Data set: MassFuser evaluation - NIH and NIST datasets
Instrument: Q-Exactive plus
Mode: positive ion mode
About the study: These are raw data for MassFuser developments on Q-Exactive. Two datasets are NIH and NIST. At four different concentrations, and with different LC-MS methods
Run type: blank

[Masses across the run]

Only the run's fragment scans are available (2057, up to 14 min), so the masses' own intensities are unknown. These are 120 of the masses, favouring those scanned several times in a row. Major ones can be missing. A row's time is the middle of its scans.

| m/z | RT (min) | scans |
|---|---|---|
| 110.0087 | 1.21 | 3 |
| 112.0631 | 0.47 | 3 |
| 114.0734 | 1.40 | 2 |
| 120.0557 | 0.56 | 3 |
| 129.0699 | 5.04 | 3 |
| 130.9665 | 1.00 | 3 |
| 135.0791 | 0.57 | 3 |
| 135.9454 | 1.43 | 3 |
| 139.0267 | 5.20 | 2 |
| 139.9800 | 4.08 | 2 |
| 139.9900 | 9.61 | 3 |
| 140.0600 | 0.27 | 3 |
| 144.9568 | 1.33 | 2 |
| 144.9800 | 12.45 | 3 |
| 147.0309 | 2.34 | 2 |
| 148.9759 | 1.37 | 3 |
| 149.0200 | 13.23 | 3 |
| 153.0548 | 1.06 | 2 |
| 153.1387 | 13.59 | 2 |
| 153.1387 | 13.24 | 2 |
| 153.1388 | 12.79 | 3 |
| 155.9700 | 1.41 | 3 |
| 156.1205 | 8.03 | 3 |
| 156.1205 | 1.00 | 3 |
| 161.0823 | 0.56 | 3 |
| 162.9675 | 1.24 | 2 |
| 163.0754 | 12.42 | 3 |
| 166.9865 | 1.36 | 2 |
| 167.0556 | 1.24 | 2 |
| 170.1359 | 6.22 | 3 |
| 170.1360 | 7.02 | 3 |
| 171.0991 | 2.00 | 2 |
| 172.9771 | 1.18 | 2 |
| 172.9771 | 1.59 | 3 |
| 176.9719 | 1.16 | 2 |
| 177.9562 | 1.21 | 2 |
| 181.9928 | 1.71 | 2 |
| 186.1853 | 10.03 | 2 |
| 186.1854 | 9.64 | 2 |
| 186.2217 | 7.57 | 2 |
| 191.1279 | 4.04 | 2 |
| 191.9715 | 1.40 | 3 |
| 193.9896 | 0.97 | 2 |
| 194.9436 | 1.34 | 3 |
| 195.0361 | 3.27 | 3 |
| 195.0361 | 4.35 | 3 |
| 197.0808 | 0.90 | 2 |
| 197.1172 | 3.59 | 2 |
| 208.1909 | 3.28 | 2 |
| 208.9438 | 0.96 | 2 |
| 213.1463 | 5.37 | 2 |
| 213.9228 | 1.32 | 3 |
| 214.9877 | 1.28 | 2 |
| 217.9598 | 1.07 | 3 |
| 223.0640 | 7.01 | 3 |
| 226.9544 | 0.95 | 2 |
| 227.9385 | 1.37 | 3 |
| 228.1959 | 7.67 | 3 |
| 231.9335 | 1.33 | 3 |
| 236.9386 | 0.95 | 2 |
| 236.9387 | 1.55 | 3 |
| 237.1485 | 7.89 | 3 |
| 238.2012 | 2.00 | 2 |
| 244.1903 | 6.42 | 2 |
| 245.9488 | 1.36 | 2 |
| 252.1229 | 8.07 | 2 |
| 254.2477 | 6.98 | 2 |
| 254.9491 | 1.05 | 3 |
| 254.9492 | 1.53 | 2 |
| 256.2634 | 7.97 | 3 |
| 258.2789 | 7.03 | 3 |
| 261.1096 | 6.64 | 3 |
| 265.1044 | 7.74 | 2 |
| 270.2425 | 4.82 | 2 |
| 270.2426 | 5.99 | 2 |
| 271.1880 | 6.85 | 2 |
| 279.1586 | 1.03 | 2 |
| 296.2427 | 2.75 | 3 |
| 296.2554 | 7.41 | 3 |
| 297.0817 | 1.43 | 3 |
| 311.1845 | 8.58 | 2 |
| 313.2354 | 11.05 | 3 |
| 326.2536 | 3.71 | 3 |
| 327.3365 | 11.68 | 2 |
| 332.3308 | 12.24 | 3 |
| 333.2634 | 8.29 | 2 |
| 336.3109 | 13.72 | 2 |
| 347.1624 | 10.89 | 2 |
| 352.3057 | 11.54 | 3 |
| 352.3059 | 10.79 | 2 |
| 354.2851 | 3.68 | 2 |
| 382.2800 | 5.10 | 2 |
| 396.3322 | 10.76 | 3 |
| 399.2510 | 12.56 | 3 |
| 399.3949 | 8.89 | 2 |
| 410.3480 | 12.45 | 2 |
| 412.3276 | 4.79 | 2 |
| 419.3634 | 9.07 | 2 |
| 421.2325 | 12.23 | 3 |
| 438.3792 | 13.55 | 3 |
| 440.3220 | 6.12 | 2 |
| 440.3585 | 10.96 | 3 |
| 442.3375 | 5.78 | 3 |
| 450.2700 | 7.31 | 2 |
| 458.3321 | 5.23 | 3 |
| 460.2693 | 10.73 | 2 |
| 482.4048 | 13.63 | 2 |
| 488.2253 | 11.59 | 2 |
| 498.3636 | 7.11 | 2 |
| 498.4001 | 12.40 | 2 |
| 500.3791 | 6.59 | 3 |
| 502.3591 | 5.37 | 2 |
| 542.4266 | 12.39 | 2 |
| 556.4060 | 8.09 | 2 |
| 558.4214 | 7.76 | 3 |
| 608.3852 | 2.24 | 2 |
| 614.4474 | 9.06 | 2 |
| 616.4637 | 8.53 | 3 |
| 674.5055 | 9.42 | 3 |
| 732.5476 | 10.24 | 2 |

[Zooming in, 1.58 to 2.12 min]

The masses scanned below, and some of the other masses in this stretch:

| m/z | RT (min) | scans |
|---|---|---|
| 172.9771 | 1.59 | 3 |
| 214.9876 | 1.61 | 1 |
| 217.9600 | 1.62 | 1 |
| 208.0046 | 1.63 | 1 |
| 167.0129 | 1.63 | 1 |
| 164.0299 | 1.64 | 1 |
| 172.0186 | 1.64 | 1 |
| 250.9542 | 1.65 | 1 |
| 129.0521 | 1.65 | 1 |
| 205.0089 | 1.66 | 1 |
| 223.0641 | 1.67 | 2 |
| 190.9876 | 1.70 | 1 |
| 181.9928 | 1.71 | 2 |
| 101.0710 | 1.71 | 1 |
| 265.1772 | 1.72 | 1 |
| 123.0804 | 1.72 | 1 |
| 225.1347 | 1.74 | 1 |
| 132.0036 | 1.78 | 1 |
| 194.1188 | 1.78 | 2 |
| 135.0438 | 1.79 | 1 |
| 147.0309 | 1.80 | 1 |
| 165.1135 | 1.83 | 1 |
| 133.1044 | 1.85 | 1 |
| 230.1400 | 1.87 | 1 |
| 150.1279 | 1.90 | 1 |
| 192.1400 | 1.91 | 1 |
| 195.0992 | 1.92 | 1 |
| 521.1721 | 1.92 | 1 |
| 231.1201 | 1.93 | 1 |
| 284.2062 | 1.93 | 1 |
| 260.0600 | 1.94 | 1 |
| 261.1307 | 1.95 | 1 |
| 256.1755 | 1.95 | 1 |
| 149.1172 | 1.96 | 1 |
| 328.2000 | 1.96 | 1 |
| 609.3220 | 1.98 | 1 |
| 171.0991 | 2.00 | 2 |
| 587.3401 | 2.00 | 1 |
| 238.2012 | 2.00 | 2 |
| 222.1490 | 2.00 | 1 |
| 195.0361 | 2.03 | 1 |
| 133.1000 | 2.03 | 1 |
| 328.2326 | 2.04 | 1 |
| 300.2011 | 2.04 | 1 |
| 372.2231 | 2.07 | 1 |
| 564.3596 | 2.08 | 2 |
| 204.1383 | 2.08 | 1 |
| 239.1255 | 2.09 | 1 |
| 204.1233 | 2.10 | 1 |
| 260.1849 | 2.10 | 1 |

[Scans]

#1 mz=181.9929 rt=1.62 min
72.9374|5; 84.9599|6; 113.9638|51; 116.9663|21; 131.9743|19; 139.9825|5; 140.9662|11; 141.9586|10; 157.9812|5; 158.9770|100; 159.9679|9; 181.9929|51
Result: Likely inorganic or metal-containing ion. Estimated probability 0.80.

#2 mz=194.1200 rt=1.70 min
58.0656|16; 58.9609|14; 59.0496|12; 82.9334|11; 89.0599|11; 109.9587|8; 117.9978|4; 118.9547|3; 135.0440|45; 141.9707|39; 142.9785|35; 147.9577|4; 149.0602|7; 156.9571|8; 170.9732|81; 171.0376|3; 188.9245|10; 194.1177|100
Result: Likely formula C11H15NO2 ([M+H]+, ion C11H16NO2+).

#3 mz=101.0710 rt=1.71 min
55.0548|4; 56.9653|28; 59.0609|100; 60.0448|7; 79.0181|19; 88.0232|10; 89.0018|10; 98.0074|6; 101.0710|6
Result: Ion formula probably C4H9N2O+. The call may need more than this one scan. Estimated probability 0.83.
Peaks:
  59.0609 = C2H7N2+ (loss of C2H2O)
  60.0448 = C2H6NO+ (loss of C2H3N)
  101.0710 = precursor

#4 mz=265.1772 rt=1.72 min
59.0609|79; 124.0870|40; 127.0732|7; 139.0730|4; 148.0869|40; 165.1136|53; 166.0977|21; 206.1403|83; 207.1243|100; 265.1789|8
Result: No annotation.

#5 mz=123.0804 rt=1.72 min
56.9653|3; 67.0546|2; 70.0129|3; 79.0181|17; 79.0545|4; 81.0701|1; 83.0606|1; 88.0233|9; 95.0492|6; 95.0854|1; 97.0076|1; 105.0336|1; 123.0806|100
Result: Likely formula C8H10O ([M+H]+, ion C8H11O+). Estimated probability 0.96.
Peaks:
  67.0546 = C5H7+ (loss of C3H4O)
  79.0181 = C5H3O+ (loss of C3H8)
  79.0545 = C6H7+ (loss of C2H4O)
  81.0701 = C6H9+ (loss of C2H2O)
  95.0492 = C6H7O+ (loss of C2H4)
  95.0854 = C7H11+ (loss of CO)
  123.0806 = precursor

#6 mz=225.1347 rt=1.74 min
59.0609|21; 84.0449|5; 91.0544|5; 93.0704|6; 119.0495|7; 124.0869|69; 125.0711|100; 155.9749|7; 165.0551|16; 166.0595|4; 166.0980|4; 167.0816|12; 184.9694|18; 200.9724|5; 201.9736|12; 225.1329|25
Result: Ranked ion formulas (unconfirmed): C10H17N4O2+ 0.52. If C10H17N4O2+: fragments: 167.0816 C8H11N2O2+, 166.0980 C8H12N3O+, 125.0711 C6H9N2O+, 124.0869 C6H10N3+, 119.0495 C8H7O+, 93.0704 C7H9+, 91.0544 C7H7+, 84.0449 C4H6NO+, 59.0609 C2H7N2+.

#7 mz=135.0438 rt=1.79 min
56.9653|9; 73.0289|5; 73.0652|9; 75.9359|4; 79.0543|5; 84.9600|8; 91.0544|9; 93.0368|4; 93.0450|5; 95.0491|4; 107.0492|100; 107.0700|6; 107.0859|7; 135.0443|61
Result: Ion formula probably C8H7O2+. The call may need more than this one scan. Estimated probability 0.75.
Peaks:
  79.0543 = C6H7+ (loss of C2O2)
  91.0544 = C7H7+ (loss of CO2)
  107.0492 = C7H7O+ (loss of CO)
  135.0443 = precursor
Structure candidates, most likely first:
  Mandelic acid, O=C(O)C(O)c1ccccc1 as [M+H-H2O]+ 27%
  Phenoxyacetic acid, O=C(O)COc1ccccc1 as [M+H-H2O]+ 12%
  2-Coumaranone, O=C1Cc2ccccc2O1 as [M+H]+ 4%
  4-hydroxyphenylacetic acid, O=C(O)Cc1ccc(O)cc1 as [M+H-H2O]+ 3%
  not listed 54%

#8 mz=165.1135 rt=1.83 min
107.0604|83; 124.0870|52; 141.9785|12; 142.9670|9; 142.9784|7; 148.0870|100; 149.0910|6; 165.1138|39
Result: The ion is C8H13N4+. Estimated probability 1.00.
Peaks:
  107.0604 = C6H7N2+ (loss of C2H6N2)
  124.0870 = C6H10N3+ (loss of C2H3N)
  148.0870 = C8H10N3+ (loss of NH3)
  165.1138 = precursor

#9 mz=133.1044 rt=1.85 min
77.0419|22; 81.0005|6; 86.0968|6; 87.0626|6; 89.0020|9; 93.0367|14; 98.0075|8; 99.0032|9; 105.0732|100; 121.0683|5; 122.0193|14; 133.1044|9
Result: Likely formula C7H16S ([M+H]+, ion C7H17S+). Estimated probability 0.82. Class: Thiols.
Peaks:
  77.0419 = C3H9S+ (loss of C4H8)
  105.0732 = C5H13S+ (loss of C2H4)
  133.1044 = precursor
Structure candidates for C7H16S [M+H]+, most likely first:
  Heptane-1-thiol, CCCCCCCS 26%
  not listed 74%

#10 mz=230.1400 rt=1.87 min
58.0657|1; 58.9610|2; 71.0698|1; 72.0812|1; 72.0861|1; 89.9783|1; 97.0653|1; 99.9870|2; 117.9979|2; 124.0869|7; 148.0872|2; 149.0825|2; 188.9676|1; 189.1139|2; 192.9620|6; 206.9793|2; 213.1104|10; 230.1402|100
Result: Ion formula probably C12H16N5+. The call may need more than this one scan.

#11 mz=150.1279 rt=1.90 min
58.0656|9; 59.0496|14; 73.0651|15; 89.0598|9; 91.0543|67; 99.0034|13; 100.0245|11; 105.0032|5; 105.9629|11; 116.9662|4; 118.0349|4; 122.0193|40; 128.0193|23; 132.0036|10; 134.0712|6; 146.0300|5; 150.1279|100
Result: The ion is C10H16N+.

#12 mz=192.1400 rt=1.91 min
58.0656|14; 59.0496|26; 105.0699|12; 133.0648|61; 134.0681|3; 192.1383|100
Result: Likely formula C12H17NO ([M+H]+, ion C12H18NO+). Estimated probability 0.74.
Peaks:
  58.0656 = C3H8N+
  59.0496 = C3H7O+
  105.0699 = C8H9+ (loss of C4H9NO)
  133.0648 = C9H9O+ (loss of C3H9N)
  192.1383 = precursor

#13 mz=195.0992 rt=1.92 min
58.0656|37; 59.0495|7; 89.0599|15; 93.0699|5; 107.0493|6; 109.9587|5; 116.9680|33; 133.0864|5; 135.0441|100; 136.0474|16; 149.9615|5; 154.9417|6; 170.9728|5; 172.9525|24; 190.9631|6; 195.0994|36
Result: Unassigned.

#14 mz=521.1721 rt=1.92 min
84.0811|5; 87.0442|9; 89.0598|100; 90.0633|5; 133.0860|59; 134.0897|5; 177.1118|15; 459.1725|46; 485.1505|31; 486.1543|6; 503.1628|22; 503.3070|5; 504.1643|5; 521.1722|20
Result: Precursor loses H2O to 503.1628, 2 H2O to 485.1505.

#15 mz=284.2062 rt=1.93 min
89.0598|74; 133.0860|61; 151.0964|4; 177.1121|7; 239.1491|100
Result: [M+NH4]+ of C12H26O6; best candidate, uncertain: 3,6,9,12,15-Pentaoxaheptadecan-1-ol, CCOCCOCCOCCOCCOCCO. Estimated probability 0.55.
Peaks:
  89.0598 = C4H9O2+
  133.0860 = C6H13O3+
  151.0964 = C6H15O4+
  239.1491 = C10H23O6+ (loss of C2H7N)
Structure candidates for C12H26O6 [M+NH4]+, most likely first:
  3,6,9,12,15-Pentaoxaheptadecan-1-ol, CCOCCOCCOCCOCCOCCO 55%
  not listed 45%

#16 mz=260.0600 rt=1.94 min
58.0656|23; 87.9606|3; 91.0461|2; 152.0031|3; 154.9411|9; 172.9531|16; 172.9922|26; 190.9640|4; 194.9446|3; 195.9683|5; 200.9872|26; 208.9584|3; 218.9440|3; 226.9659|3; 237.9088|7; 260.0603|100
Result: The ion is C12H16Cl2NO+. Estimated probability 0.97.
Peaks:
  58.0656 = C3H8N+
  152.0031 = C5H8Cl2N+
  172.9922 = C8H7Cl2+ (loss of C4H9NO)
  200.9872 = C9H7Cl2O+ (loss of C3H9N)
  260.0603 = precursor
Structure candidates for C12H16Cl2NO [M]+, most likely first:
  C[N+](C)(C)Cc1ccc(C(=O)C(Cl)Cl)cc1 (in silico) 11%
  CC(C(=O)c1ccc(Cl)c(Cl)c1)[N+](C)(C)C (in silico) 5%
  not listed 84%

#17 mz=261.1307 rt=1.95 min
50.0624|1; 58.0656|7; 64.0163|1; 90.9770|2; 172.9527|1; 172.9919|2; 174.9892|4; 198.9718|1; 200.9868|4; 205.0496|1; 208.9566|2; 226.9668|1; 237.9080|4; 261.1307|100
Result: The ion is C10H22NaO6+. This ion alone may not settle the call.

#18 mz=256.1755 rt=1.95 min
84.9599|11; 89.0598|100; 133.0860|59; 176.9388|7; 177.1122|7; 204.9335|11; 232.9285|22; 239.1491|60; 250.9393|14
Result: [M+NH4]+ of C10H22O6, probably pentaethylene glycol, OCCOCCOCCOCCOCCO. Estimated probability 0.83. Class: Organooxygen compounds.
Peaks:
  89.0598 = C4H9O2+ from *CCOCCO
  133.0860 = C6H13O3+ from *CCOCCOCCO
  177.1122 = C8H17O4+ from *CCOCCOCCOCCO
  239.1491 = C10H23O6+ (loss of NH3)
Structure candidates for C10H22O6 [M+NH4]+, most likely first:
  pentaethylene glycol, OCCOCCOCCOCCOCCO 83%
  not listed 17%

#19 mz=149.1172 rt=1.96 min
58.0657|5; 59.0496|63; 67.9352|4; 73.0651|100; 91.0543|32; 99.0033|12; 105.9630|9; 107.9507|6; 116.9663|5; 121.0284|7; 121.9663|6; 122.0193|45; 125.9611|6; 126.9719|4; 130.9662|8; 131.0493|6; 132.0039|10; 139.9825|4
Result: Likely formula C7H16O3 ([M+H]+, ion C7H17O3+). Estimated probability 0.91. Class: Organooxygen compounds.
Peaks:
  59.0496 = C3H7O+ (loss of C4H10O2)
  73.0651 = C4H9O+ (loss of C3H8O2)

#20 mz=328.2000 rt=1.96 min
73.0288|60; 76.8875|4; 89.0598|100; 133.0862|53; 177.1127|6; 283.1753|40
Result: Not annotated.

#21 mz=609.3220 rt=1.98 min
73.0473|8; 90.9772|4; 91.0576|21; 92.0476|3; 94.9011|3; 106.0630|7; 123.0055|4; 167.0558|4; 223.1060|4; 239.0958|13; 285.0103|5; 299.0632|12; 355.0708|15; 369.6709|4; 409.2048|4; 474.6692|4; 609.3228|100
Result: The ion is C26H46N6NaO9+. This ion alone may not settle the call.

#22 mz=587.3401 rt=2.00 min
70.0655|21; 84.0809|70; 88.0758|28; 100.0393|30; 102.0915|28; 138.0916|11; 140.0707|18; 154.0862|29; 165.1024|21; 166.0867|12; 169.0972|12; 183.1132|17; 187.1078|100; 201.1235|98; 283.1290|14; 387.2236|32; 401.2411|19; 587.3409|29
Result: Neutral formula C26H46N6O9 ([M+H]+); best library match desmethylenylnocardamine, SMILES O=C1CCC(=O)N(O)CCCCCNC(=O)CCC(=O)N(O)CCCCNC(=O)CCC(=O)N(O)CCCCCN1. (Phenylpropanoids and polyketides > Macrolactams).
Peaks:
  70.0655 = C4H8N+
  84.0809 = C5H10N+
  88.0758 = C4H10NO+
  100.0393 = C4H6NO2+
  102.0915 = C5H12NO+
  138.0916 = C8H12NO+
  140.0707 = C7H10NO2+
  154.0862 = C8H12NO2+
  165.1024 = C9H13N2O+
  166.0867 = C9H12NO2+
  169.0972 = C8H13N2O2+
  183.1132 = C9H15N2O2+
  187.1078 = C8H15N2O3+
  201.1235 = C9H17N2O3+
  387.2236 = C17H31N4O6+
  401.2411 = C18H33N4O6+
  587.3409 = precursor

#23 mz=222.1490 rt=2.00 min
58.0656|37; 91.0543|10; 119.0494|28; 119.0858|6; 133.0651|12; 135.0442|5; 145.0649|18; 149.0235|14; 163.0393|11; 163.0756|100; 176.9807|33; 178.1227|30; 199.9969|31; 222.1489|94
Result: Ion formula probably C13H20NO2+. Estimated probability 0.81.
Peaks:
  58.0656 = C3H8N+
  91.0543 = C7H7+
  119.0494 = C8H7O+
  119.0858 = C9H11+
  133.0651 = C9H9O+ (loss of C4H11NO)
  135.0442 = C8H7O2+ (loss of C5H13N)
  145.0649 = C10H9O+
  163.0756 = C10H11O2+ (loss of C3H9N)
  178.1227 = C11H16NO+ (loss of C2H4O)
  222.1489 = precursor
Structure candidates for C13H20NO2 [M]+, most likely first:
  trimethyl-[2-(4-methylbenzoyl)oxyethyl]azanium, Cc1ccc(C(=O)OCC[N+](C)(C)C)cc1 18%
  not listed 82%

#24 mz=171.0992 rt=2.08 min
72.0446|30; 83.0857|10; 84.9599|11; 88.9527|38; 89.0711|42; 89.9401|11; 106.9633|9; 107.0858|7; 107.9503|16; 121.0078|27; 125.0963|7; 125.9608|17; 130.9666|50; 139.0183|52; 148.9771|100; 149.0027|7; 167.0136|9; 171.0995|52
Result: Appears at about the same time as scan 19, and the two masses fit one molecule, C7H16O3, as [M+H]+ there and [M+Na]+ here. Without that clue: No confident match or formula.

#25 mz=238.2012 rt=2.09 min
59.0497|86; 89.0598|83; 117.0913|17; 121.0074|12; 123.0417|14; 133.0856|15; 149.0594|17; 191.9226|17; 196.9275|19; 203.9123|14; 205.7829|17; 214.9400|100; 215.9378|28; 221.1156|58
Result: Ion formula probably C11H28NO4+. A better scan would help confirm this.

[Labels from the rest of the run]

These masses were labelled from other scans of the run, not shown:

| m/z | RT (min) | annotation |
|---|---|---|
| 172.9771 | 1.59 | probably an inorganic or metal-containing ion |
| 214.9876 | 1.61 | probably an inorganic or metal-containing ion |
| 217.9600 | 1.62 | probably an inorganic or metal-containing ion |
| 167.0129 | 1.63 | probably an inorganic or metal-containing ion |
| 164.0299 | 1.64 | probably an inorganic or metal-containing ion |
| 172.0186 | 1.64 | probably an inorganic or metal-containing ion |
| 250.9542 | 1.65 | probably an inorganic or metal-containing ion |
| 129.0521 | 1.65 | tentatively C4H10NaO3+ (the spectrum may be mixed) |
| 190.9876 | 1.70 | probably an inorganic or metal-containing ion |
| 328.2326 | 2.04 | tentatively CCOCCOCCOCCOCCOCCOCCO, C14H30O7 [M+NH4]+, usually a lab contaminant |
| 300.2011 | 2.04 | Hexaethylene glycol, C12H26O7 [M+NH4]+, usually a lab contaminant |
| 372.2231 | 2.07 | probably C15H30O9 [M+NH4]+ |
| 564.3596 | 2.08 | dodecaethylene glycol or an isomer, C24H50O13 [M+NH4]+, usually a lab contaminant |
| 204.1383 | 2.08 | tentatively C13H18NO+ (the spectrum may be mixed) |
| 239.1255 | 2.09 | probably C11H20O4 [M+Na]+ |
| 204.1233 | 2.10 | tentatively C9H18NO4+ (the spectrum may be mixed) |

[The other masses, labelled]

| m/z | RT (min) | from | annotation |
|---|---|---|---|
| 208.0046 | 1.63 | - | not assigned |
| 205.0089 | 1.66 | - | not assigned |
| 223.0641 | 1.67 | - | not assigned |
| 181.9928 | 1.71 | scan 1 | probably an inorganic or metal-containing ion |
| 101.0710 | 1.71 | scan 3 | tentatively C4H9N2O+ |
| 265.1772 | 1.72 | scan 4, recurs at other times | not assigned (perhaps background, or a peak's tail) |
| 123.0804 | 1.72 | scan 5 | probably C8H10O [M+H]+ |
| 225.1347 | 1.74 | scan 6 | not assigned |
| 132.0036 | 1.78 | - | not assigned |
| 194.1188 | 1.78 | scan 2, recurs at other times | probably C11H15NO2 [M+H]+ (perhaps background, or a peak's tail) |
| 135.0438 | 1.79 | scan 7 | tentatively C8H7O2+ |
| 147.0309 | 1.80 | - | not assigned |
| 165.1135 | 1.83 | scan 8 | C8H13N4+ |
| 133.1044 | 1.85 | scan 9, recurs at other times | probably C7H16S [M+H]+ (perhaps background, or a peak's tail) |
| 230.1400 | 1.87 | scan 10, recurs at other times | tentatively C12H16N5+ (perhaps background, or a peak's tail) |
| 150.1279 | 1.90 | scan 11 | probably C10H16N+ |
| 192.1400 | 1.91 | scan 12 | probably C12H17NO [M+H]+ |
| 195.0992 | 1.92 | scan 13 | not assigned |
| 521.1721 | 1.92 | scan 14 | not assigned |
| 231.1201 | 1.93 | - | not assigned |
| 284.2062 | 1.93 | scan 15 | tentatively 3,6,9,12,15-Pentaoxaheptadecan-1-ol, C12H26O6 [M+NH4]+, usually a lab contaminant |
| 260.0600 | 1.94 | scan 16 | C12H16Cl2NO+ |
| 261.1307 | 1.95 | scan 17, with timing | probably [M+Na]+ of the molecule that gives 256.1755 (likely pentaethylene glycol), usually a lab contaminant |
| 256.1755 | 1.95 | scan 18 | likely pentaethylene glycol, C10H22O6 [M+NH4]+, usually a lab contaminant |
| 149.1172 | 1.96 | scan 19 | probably C7H16O3 [M+H]+ |
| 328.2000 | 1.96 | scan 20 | not assigned |
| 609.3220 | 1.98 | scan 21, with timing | probably [M+Na]+ of the molecule that gives 587.3401 (putatively desmethylenylnocardamine) |
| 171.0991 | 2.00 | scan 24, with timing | probably [M+Na]+ of the molecule that gives 149.1172 (C7H16O3) |
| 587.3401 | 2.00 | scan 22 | putatively desmethylenylnocardamine, C26H46N6O9 [M+H]+ |
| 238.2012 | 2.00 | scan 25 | tentatively C11H28NO4+ |
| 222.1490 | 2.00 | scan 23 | tentatively C13H20NO2+ |
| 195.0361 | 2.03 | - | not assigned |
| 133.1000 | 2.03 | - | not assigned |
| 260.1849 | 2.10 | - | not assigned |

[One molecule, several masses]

- At 1.95 min, 2 masses probably come from one molecule, likely pentaethylene glycol (C10H22O6), usually a lab contaminant: 256.1755 [M+NH4]+ and 261.1307 [M+Na]+.
- At 1.96 min, 2 masses probably come from one molecule, C7H16O3: 149.1172 [M+H]+ and 171.0991 [M+Na]+.
- At 2.00 min, 2 masses probably come from one molecule, putatively desmethylenylnocardamine (C26H46N6O9): 587.3401 [M+H]+ and 609.3220 [M+Na]+.